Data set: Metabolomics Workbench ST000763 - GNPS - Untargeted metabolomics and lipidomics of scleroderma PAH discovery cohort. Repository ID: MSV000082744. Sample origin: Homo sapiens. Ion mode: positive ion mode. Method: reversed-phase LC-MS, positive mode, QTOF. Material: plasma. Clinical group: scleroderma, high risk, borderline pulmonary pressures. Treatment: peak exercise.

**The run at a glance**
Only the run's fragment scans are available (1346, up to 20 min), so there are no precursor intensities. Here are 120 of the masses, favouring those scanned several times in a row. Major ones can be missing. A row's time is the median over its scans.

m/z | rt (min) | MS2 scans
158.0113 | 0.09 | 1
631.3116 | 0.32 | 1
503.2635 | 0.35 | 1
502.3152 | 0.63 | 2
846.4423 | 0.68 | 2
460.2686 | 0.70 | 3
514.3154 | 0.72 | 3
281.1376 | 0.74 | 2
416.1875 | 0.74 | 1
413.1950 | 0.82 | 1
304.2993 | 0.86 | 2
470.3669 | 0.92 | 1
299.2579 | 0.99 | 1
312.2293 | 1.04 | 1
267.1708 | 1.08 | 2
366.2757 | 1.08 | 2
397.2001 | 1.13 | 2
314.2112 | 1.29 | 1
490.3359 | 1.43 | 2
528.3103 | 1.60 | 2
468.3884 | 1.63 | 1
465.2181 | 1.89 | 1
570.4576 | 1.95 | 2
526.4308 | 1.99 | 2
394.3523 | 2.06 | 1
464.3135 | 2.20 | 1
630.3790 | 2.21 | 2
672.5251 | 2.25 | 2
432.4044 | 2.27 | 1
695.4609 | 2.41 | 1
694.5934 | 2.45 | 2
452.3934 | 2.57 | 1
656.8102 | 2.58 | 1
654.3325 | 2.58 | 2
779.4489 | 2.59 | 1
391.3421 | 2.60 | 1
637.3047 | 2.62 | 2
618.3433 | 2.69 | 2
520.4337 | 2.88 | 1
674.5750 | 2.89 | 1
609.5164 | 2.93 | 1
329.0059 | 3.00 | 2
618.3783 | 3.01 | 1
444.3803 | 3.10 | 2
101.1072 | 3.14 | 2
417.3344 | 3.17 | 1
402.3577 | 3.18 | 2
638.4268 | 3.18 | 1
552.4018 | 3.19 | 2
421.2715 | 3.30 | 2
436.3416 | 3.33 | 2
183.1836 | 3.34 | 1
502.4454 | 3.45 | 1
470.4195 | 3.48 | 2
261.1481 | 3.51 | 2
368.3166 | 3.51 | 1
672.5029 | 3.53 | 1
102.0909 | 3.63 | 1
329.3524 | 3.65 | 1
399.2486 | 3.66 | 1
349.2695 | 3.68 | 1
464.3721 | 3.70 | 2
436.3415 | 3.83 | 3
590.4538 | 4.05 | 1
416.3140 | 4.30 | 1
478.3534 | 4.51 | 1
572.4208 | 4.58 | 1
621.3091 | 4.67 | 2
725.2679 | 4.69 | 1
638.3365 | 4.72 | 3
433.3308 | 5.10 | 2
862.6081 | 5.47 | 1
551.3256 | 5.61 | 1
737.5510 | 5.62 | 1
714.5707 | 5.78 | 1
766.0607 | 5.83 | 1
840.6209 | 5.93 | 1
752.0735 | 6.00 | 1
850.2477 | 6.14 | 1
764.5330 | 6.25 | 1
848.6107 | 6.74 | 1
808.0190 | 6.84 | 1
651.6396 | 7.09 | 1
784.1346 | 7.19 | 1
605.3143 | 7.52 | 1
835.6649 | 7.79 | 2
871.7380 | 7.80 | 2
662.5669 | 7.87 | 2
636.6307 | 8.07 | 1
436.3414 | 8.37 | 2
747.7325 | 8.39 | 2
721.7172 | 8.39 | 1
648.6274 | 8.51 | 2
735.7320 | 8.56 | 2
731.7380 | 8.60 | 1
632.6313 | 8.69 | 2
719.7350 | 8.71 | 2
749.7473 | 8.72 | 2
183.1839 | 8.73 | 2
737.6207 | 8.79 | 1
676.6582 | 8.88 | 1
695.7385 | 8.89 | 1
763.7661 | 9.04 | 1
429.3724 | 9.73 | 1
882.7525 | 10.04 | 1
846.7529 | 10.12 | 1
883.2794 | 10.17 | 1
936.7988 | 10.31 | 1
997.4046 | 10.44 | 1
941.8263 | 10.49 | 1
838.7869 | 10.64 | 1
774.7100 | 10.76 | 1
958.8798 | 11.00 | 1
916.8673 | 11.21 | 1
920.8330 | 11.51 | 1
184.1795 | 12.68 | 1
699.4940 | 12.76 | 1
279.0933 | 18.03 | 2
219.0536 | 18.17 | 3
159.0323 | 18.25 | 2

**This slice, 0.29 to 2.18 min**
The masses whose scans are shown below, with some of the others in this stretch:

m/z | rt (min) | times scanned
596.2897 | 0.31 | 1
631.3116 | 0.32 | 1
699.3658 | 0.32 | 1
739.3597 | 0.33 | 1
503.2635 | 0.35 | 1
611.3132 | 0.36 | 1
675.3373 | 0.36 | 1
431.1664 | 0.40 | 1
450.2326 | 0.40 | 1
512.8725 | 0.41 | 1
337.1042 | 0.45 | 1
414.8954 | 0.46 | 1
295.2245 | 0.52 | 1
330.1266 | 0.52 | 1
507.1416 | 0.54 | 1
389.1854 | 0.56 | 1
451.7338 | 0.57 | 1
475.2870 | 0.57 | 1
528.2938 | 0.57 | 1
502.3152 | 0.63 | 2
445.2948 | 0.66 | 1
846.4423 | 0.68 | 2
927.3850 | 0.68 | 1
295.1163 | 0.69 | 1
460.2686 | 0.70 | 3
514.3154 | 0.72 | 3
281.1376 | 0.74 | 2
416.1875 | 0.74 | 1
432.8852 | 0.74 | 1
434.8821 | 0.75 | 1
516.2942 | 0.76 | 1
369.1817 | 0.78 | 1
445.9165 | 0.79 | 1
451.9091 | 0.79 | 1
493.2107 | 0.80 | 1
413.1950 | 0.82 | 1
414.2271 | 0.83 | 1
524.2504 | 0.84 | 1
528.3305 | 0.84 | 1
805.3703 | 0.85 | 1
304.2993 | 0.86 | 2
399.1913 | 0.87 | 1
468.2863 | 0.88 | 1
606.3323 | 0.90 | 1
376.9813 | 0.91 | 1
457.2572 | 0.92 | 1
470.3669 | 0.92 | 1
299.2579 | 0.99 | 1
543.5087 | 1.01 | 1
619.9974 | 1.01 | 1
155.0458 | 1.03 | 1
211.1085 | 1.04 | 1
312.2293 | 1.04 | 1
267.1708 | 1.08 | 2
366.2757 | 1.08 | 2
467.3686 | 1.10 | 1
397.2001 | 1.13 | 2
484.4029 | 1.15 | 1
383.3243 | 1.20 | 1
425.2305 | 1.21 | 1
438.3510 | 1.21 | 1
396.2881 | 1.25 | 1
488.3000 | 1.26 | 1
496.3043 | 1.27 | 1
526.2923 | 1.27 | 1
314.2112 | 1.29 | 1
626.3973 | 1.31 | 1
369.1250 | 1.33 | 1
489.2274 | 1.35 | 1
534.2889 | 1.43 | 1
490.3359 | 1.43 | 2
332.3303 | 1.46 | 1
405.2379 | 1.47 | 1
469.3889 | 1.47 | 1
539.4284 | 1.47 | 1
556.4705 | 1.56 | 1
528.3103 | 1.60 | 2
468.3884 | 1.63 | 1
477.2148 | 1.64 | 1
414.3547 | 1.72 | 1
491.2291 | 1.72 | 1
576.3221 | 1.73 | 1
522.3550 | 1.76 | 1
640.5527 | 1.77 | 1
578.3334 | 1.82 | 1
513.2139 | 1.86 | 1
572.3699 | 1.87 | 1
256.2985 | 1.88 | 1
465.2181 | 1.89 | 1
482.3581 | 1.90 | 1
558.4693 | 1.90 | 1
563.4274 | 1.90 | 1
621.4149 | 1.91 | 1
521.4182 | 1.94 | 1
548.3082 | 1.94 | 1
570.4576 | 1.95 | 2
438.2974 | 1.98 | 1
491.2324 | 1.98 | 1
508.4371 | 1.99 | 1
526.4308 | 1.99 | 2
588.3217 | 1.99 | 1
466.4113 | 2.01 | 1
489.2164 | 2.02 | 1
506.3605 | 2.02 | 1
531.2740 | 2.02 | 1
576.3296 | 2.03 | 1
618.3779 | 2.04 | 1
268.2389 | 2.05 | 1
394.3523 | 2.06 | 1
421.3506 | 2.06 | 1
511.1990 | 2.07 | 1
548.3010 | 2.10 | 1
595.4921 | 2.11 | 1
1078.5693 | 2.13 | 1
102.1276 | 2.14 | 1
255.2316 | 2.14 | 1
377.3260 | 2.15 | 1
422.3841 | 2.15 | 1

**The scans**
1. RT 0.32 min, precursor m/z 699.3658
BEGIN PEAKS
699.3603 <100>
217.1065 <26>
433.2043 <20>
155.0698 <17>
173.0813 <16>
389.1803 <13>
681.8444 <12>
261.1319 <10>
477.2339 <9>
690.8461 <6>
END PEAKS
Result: Ranked ion formulas (unconfirmed): C29H55N4O15+ 0.09. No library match.

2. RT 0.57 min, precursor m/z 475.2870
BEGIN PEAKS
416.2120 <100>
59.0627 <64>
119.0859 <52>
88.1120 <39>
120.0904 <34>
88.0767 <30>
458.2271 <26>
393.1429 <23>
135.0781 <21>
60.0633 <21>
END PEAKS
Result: Fragments with one fitting formula: 119.0859 C9H11+, 88.1120 C5H14N+. Formula: undetermined. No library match.

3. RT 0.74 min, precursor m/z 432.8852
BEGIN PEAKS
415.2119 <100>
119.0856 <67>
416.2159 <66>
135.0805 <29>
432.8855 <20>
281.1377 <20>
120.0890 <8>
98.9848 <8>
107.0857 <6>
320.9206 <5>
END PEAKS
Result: Fragments with one fitting formula: 119.0856 C9H11+, 107.0857 C8H11+. Formula: undetermined. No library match.

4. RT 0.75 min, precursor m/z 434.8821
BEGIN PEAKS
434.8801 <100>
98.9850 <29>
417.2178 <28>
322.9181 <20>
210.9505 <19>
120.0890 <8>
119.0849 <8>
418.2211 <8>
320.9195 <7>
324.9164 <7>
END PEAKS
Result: Fragments with one fitting formula: 119.0849 C9H11+. Formula: undetermined. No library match.

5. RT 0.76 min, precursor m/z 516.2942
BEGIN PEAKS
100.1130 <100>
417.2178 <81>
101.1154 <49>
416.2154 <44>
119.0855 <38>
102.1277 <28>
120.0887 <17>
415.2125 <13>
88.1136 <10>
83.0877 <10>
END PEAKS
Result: Fragments with one fitting formula: 119.0855 C9H11+, 102.1277 C6H16N+, 100.1130 C6H14N+. Formula: undetermined. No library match.

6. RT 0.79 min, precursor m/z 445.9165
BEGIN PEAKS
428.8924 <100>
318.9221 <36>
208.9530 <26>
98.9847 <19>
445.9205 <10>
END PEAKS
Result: [M+NH4]+ of C9H15Cl6O4P, probably Tris(1,3-dichloro-2-propyl) phosphate, O=P(OC(CCl)CCl)(OC(CCl)CCl)OC(CCl)CCl. Confidence 0.74. Likely class: Organic phosphoric acids and derivatives.
Structure candidates for C9H15Cl6O4P [M+NH4]+, most likely first: Tris(1,3-dichloro-2-propyl) phosphate, O=P(OC(CCl)CCl)(OC(CCl)CCl)OC(CCl)CCl: 74%; tris(2,3-dichloropropyl) phosphate, O=P(OCC(Cl)CCl)(OCC(Cl)CCl)OCC(Cl)CCl: 7%; something else: 19%
Annotated peaks: 445.9205 = precursor; 428.8924 = C9H16Cl6O4P+ (loss of NH3); 208.9530 = C3H8Cl2O4P+

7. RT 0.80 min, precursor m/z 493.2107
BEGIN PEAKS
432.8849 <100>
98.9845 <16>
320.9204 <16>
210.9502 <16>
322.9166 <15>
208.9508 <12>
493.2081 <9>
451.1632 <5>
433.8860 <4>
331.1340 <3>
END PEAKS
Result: Tentative composition C22H39O8P2+. This ion alone may not settle the call. Much of the strong signal is not assigned to this ion.

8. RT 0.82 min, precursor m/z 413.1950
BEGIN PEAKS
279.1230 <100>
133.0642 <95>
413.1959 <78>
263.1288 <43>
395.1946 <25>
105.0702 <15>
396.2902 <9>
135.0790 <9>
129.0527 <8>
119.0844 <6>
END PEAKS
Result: C24H29O6+; most likely C24H28O6 as [M+H]+. No structure assigned. Confidence 0.88.
Annotated peaks: 413.1959 = precursor; 279.1230 = C15H19O5+ (loss of C9H10O); 263.1288 = C15H19O4+ (loss of C9H10O2); 133.0642 = C9H9O+; 105.0702 = C8H9+

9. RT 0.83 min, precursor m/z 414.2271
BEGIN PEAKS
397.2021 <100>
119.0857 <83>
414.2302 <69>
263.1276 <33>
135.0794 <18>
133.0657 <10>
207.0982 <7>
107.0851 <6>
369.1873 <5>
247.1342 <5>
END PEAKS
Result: C24H32NO5+; most likely C24H28O5 as [M+NH4]+. No structure assigned. Confidence 0.87.
Annotated peaks: 414.2302 = precursor; 397.2021 = C24H29O5+ (loss of NH3); 263.1276 = C15H19O4+ (loss of C9H13NO); 247.1342 = C15H19O3+ (loss of C9H13NO2); 133.0657 = C9H9O+; 119.0857 = C9H11+; 107.0851 = C8H11+

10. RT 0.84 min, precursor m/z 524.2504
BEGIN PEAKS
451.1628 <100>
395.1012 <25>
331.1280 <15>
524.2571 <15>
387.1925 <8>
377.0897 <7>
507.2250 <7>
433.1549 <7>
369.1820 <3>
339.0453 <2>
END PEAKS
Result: Formula: undetermined. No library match.

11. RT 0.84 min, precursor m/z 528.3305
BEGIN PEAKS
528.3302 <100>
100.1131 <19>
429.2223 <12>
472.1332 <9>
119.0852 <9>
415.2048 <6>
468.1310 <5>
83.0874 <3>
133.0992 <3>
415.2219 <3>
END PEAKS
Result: Fragments with one fitting formula: 119.0852 C9H11+, 100.1131 C6H14N+. Formula: undetermined. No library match.

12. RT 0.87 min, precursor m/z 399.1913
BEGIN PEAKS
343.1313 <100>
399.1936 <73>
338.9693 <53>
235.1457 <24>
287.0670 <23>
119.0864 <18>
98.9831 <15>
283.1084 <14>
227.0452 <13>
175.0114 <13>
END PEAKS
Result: Losses from the precursor: C4H8 to 343.1313. Fragments with one fitting formula: 119.0864 C9H11+. Formula: undetermined. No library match.

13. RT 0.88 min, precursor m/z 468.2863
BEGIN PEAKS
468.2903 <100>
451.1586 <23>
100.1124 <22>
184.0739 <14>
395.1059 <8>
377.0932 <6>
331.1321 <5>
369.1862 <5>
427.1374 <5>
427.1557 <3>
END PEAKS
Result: Fragments with one fitting formula: 100.1124 C6H14N+. Formula: undetermined. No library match.

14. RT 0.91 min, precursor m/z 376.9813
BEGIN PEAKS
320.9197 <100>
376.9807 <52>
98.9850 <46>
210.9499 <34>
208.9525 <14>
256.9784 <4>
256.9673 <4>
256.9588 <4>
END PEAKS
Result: Likely inorganic or metal-containing ion. Confidence 0.80.

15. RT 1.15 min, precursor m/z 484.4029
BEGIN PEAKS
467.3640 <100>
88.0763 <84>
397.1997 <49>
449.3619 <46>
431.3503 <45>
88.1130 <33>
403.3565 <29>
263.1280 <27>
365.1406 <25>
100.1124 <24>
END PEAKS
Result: Fragments with one fitting formula: 100.1124 C6H14N+, 88.1130 C5H14N+, 88.0763 C4H10NO+. Formula: undetermined. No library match.

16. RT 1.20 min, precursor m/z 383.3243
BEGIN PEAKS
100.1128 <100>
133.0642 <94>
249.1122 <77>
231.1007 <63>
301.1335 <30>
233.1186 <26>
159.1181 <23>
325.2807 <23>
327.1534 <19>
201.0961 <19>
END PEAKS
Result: Fragments with one fitting formula: 100.1128 C6H14N+. Formula: undetermined. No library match.

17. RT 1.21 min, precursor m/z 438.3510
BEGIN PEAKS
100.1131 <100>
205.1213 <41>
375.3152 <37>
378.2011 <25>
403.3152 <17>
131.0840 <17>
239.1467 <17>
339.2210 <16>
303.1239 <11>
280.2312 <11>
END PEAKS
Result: Losses from the precursor: H2O + NH3 to 403.3152. Fragments with one fitting formula: 100.1131 C6H14N+. Formula: undetermined. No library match.

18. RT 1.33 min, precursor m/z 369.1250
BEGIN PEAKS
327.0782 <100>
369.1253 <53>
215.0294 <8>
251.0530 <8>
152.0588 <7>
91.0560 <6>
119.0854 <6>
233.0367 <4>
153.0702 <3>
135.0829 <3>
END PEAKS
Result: Tentatively diphenyl (4-propan-2-ylphenyl) phosphate, CC(C)c1ccc(OP(=O)(Oc2ccccc2)Oc2ccccc2)cc1 or a related isomer (C21H21O4P, [M+H]+). Confidence 0.50. Likely class: Organic phosphoric acids and derivatives.
Annotated peaks: 369.1253 = precursor; 327.0782 = C18H16O4P+ (loss of C3H6); 119.0854 = C9H11+

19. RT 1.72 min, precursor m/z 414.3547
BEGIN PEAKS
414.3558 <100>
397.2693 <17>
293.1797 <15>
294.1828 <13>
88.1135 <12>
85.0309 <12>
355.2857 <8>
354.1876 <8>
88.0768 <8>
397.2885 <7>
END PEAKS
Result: Formula: undetermined. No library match.

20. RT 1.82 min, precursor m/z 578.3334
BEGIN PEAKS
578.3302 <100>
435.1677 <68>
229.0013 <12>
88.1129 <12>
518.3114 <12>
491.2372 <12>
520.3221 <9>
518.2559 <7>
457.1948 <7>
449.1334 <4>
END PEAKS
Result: Losses from the precursor: C2H4O2 to 518.3114. Fragments with one fitting formula: 88.1129 C5H14N+. Formula: undetermined. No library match.

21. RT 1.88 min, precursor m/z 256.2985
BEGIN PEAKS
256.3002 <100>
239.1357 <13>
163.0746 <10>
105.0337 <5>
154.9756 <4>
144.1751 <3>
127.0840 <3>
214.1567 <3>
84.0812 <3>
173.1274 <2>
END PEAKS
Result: Fragments with one fitting formula: 144.1751 C9H22N+. Formula: undetermined. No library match.

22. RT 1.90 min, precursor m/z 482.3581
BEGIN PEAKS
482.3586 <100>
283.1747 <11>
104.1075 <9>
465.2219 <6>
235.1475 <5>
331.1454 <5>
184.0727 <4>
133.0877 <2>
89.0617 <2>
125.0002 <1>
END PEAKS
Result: Fragments with one fitting formula: 104.1075 C5H14NO+. Formula: undetermined. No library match.

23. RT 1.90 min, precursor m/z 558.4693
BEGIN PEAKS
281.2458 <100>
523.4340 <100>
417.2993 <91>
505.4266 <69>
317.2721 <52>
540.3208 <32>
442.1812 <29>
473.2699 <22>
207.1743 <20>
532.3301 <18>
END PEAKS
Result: Tentative composition C32H64NO6+. This scan alone may not settle the call.

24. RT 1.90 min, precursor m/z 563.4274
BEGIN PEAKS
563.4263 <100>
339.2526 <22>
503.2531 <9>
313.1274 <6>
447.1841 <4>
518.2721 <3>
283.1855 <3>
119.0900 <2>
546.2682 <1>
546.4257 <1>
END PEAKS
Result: Tentative composition C32H60NaO6+. This ion alone may not settle the call.

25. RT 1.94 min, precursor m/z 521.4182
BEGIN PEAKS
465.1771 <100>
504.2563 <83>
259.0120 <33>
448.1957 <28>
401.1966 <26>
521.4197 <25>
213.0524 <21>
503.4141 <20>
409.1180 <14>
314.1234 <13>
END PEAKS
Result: Tentative composition C32H57O5+. Much of the strong signal is not assigned to this ion.

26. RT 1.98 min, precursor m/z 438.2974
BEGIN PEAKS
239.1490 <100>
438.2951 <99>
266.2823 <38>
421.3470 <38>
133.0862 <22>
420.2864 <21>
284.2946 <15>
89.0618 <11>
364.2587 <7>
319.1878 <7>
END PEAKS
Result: Losses from the precursor: H2O to 420.2864. Fragments with one fitting formula: 133.0862 C6H13O3+. Formula: undetermined. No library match.

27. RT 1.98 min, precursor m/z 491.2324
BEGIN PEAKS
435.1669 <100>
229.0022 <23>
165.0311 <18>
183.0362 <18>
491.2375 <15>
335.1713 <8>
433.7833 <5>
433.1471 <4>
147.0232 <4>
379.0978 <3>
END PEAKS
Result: Tentative composition C23H41O7P2+.

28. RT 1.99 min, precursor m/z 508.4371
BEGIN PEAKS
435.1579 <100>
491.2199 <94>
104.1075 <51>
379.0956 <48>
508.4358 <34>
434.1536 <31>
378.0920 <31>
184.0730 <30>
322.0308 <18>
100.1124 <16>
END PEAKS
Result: Fragments with one fitting formula: 104.1075 C5H14NO+, 100.1124 C6H14N+. Formula: undetermined. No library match.

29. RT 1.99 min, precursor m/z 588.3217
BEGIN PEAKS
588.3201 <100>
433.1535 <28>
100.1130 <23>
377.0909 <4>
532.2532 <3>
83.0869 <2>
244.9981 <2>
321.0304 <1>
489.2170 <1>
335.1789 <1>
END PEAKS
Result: Fragments with one fitting formula: 100.1130 C6H14N+. Ranked ion formulas (unconfirmed): C29H52NO7P2+ 0.09. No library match.

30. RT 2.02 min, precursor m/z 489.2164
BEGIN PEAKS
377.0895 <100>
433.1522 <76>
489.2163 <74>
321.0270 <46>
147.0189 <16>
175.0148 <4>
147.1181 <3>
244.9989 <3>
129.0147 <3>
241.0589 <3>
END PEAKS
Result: Tentative composition C23H39O7P2+. This ion alone may not settle the call. Confidence 0.69.
Annotated peaks: 489.2163 = precursor; 433.1522 = C19H31O7P2+ (loss of C4H8); 377.0895 = C15H23O7P2+ (loss of C8H16); 175.0148 = C6H8O4P+

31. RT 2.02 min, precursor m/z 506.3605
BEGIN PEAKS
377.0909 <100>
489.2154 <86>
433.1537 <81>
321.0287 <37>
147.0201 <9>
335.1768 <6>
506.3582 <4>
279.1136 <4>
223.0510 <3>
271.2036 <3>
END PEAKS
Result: Tentative composition C26H53NO6P+. Much of the strong signal is not assigned to this ion.

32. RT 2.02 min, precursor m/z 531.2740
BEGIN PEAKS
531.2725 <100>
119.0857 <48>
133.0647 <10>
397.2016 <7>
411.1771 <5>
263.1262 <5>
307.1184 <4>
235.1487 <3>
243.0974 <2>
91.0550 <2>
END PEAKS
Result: Tentative composition C33H39O6+. This ion alone may not settle the call. Confidence 0.84.
Annotated peaks: 531.2725 = precursor; 397.2016 = C24H29O5+ (loss of C9H10O); 307.1184 = C16H19O6+; 235.1487 = C18H19+; 133.0647 = C9H9O+; 119.0857 = C9H11+

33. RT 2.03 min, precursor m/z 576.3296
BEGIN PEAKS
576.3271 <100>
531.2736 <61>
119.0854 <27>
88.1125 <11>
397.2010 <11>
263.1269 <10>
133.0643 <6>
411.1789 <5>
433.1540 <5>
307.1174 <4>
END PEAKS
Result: Losses from the precursor: C2H7N to 531.2736. Ranked ion formulas (unconfirmed): C28H51NO9P+ 0.64; C35H46NO6+ 0.27. Top candidate: [M+H]+ of C28H50NO9P. Under C28H51NO9P+: fragment formulas: 531.2736 C26H44O9P+, 411.1789 C17H32O9P+, 263.1269 C15H19O4+, 133.0643 C9H9O+, 119.0854 C9H11+, 88.1125 C5H14N+. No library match.

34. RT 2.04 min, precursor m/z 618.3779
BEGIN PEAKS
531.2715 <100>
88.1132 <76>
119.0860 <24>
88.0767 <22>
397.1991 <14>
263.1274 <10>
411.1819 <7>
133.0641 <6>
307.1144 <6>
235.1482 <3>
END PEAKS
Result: Fragments with one fitting formula: 119.0860 C9H11+, 88.0767 C4H10NO+. Formula: undetermined. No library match.

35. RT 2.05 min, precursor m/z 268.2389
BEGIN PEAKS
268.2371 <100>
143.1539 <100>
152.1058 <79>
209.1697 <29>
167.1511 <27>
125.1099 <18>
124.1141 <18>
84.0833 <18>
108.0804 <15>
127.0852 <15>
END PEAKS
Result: Fragments with one fitting formula: 143.1539 C8H19N2+, 108.0804 C7H10N+. Formula: undetermined. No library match.

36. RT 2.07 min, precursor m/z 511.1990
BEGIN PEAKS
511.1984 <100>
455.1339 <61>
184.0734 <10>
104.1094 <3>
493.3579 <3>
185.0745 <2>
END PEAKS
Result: C23H38NaO7P2+; most likely C23H38O7P2 as [M+Na]+. No structure assigned. This ion alone may not settle the call. Confidence 0.72.
Annotated peaks: 511.1984 = precursor; 455.1339 = C19H30NaO7P2+ (loss of C4H8)

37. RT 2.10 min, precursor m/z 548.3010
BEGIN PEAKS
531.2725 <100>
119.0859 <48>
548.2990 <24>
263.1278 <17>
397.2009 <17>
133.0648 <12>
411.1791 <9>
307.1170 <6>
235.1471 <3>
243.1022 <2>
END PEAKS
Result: C33H42NO6+; most likely C33H38O6 as [M+NH4]+. No structure assigned. Confidence 0.90.
Annotated peaks: 548.2990 = precursor; 531.2725 = C33H39O6+ (loss of NH3); 411.1791 = C24H27O6+ (loss of C9H15N); 397.2009 = C24H29O5+ (loss of C9H13NO); 307.1170 = C16H19O6+; 263.1278 = C15H19O4+; 133.0648 = C9H9O+; 119.0859 = C9H11+

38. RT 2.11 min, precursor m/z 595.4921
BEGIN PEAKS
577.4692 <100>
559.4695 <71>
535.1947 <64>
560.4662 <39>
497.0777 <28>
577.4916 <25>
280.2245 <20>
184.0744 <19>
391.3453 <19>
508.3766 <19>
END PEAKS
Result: Tentative composition C36H67O6+. This scan alone may not settle the call.

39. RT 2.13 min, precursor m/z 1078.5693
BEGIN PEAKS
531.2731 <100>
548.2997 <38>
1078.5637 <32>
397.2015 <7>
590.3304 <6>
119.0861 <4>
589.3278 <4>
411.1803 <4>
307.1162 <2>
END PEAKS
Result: Appears at about the same time as scan 37, and together they fit one molecule, C33H38O6, as [M+NH4]+ there and [2M+NH4]+ here. That would make the ion C66H80NO12+.

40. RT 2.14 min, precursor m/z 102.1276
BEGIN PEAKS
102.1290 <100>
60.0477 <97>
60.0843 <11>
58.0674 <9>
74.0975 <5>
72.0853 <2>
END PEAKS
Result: Tentative composition C6H16N+.

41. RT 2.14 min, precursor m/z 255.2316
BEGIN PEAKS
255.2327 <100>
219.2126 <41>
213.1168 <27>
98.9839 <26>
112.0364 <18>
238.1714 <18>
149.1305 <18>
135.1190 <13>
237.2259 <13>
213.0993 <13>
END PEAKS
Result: C16H31O2+; most likely C16H30O2 as [M+H]+. No structure assigned.

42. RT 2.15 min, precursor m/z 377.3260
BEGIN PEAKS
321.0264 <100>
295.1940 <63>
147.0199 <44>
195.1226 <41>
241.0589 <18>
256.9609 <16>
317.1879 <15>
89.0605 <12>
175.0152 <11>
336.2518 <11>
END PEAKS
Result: Tentative composition C21H45O5+. This scan alone may not settle the call.

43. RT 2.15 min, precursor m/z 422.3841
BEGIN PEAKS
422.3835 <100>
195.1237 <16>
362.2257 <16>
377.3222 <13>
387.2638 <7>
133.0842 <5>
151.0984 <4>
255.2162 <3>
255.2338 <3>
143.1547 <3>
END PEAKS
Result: Fragments with one fitting formula: 143.1547 C8H19N2+. Formula: undetermined. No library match.

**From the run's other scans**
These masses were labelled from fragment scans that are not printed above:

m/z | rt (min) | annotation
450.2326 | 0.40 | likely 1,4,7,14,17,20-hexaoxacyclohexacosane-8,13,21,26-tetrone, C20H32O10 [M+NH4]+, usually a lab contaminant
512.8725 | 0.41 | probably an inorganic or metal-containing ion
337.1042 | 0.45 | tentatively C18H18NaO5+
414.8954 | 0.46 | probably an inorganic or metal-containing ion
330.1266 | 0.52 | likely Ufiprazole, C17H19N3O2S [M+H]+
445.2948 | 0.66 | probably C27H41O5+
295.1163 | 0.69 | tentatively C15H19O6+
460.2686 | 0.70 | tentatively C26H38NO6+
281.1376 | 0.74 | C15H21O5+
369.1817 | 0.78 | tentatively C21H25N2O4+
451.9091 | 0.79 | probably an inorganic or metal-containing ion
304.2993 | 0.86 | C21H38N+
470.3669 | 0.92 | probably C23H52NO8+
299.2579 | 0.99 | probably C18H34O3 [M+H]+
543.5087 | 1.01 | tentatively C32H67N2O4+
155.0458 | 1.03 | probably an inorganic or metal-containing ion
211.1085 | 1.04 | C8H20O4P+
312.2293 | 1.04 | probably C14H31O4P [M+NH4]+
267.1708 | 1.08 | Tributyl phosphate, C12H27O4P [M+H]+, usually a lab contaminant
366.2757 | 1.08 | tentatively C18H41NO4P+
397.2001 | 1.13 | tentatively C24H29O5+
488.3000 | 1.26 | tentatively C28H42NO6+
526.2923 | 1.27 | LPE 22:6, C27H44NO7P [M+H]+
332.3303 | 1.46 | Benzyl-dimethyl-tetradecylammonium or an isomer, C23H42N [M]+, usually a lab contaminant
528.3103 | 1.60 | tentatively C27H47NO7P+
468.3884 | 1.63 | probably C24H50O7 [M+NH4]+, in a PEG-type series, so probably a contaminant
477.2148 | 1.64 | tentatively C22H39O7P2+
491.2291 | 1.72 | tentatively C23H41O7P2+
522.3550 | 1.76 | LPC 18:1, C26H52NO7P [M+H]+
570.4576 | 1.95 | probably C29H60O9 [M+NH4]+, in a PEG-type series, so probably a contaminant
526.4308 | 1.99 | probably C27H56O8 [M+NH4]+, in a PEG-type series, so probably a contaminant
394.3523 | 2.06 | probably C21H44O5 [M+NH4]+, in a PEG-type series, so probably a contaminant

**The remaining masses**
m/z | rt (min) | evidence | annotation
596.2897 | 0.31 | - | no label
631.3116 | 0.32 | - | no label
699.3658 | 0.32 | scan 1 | no label
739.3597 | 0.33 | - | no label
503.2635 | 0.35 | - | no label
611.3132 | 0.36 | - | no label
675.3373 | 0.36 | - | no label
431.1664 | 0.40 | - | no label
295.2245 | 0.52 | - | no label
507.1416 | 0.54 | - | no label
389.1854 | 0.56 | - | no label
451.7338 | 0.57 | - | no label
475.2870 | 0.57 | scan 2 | no label
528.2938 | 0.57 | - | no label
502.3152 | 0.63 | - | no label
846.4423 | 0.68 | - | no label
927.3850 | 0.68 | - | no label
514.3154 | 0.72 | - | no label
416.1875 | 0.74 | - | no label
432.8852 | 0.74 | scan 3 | no label
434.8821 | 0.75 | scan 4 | no label
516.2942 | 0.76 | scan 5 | no label
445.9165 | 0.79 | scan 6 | likely Tris(1,3-dichloro-2-propyl) phosphate, C9H15Cl6O4P [M+NH4]+, usually a lab contaminant
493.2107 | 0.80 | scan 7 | tentatively C22H39O8P2+ (the spectrum may be mixed)
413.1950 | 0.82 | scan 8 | probably C24H28O6 [M+H]+
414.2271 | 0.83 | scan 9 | probably C24H28O5 [M+NH4]+
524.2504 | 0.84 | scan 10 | no label
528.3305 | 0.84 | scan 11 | no label
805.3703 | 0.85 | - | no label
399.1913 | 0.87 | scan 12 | no label
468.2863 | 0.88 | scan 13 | no label
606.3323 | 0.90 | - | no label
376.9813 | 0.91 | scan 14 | probably an inorganic or metal-containing ion
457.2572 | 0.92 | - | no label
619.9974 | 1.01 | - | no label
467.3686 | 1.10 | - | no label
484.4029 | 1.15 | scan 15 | no label
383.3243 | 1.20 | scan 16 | no label
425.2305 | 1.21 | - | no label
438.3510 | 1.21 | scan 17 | no label
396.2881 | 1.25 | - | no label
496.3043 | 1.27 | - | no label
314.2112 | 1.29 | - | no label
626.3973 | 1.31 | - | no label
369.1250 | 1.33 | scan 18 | tentatively diphenyl (4-propan-2-ylphenyl) phosphate or an isomer, C21H21O4P [M+H]+, usually a lab contaminant
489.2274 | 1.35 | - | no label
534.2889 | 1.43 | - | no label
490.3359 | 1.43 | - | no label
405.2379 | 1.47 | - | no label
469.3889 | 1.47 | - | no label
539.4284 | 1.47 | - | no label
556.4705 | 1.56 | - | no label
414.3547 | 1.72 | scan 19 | no label
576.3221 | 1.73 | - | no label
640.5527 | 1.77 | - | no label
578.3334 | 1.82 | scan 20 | no label
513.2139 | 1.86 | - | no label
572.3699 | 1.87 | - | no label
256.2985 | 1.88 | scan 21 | no label
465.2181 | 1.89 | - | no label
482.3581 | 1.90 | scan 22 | no label
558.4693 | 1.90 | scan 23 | tentatively C32H64NO6+
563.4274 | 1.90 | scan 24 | tentatively C32H60NaO6+
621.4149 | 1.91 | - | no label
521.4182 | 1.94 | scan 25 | tentatively C32H57O5+ (the spectrum may be mixed)
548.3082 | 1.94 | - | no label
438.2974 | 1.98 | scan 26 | no label
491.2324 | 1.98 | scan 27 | tentatively C23H41O7P2+
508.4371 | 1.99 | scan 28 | no label
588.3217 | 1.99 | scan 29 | no label
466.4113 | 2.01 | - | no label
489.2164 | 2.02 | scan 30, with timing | probably [M+H]+ of the molecule that gives 511.1990 (C23H38O7P2)
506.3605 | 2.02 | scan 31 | tentatively C26H53NO6P+ (the spectrum may be mixed)
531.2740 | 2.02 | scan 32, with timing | probably [M+H]+ of the molecule that gives 548.3010 (C33H38O6)
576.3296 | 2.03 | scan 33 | no label
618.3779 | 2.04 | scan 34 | no label
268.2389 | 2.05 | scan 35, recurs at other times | no label (perhaps background, or a peak's tail)
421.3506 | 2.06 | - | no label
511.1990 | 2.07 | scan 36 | probably C23H38O7P2 [M+Na]+
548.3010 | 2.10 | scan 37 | probably C33H38O6 [M+NH4]+
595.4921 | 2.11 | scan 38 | tentatively C36H67O6+
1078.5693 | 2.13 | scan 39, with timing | probably [2M+NH4]+ of the molecule that gives 548.3010 (C33H38O6)
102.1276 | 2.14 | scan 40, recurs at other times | tentatively C6H16N+ (perhaps background, or a peak's tail)
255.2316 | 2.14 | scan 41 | probably C16H30O2 [M+H]+
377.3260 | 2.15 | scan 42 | tentatively C21H45O5+
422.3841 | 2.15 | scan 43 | no label

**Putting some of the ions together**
- At 2.07 min, 2 masses probably come from one molecule, C23H38O7P2: 511.1990 [M+Na]+ and 489.2164 [M+H]+.
- At 2.10 min, 3 masses probably come from one molecule, C33H38O6: 548.3010 [M+NH4]+, 531.2740 [M+H]+ and 1078.5693 [2M+NH4]+.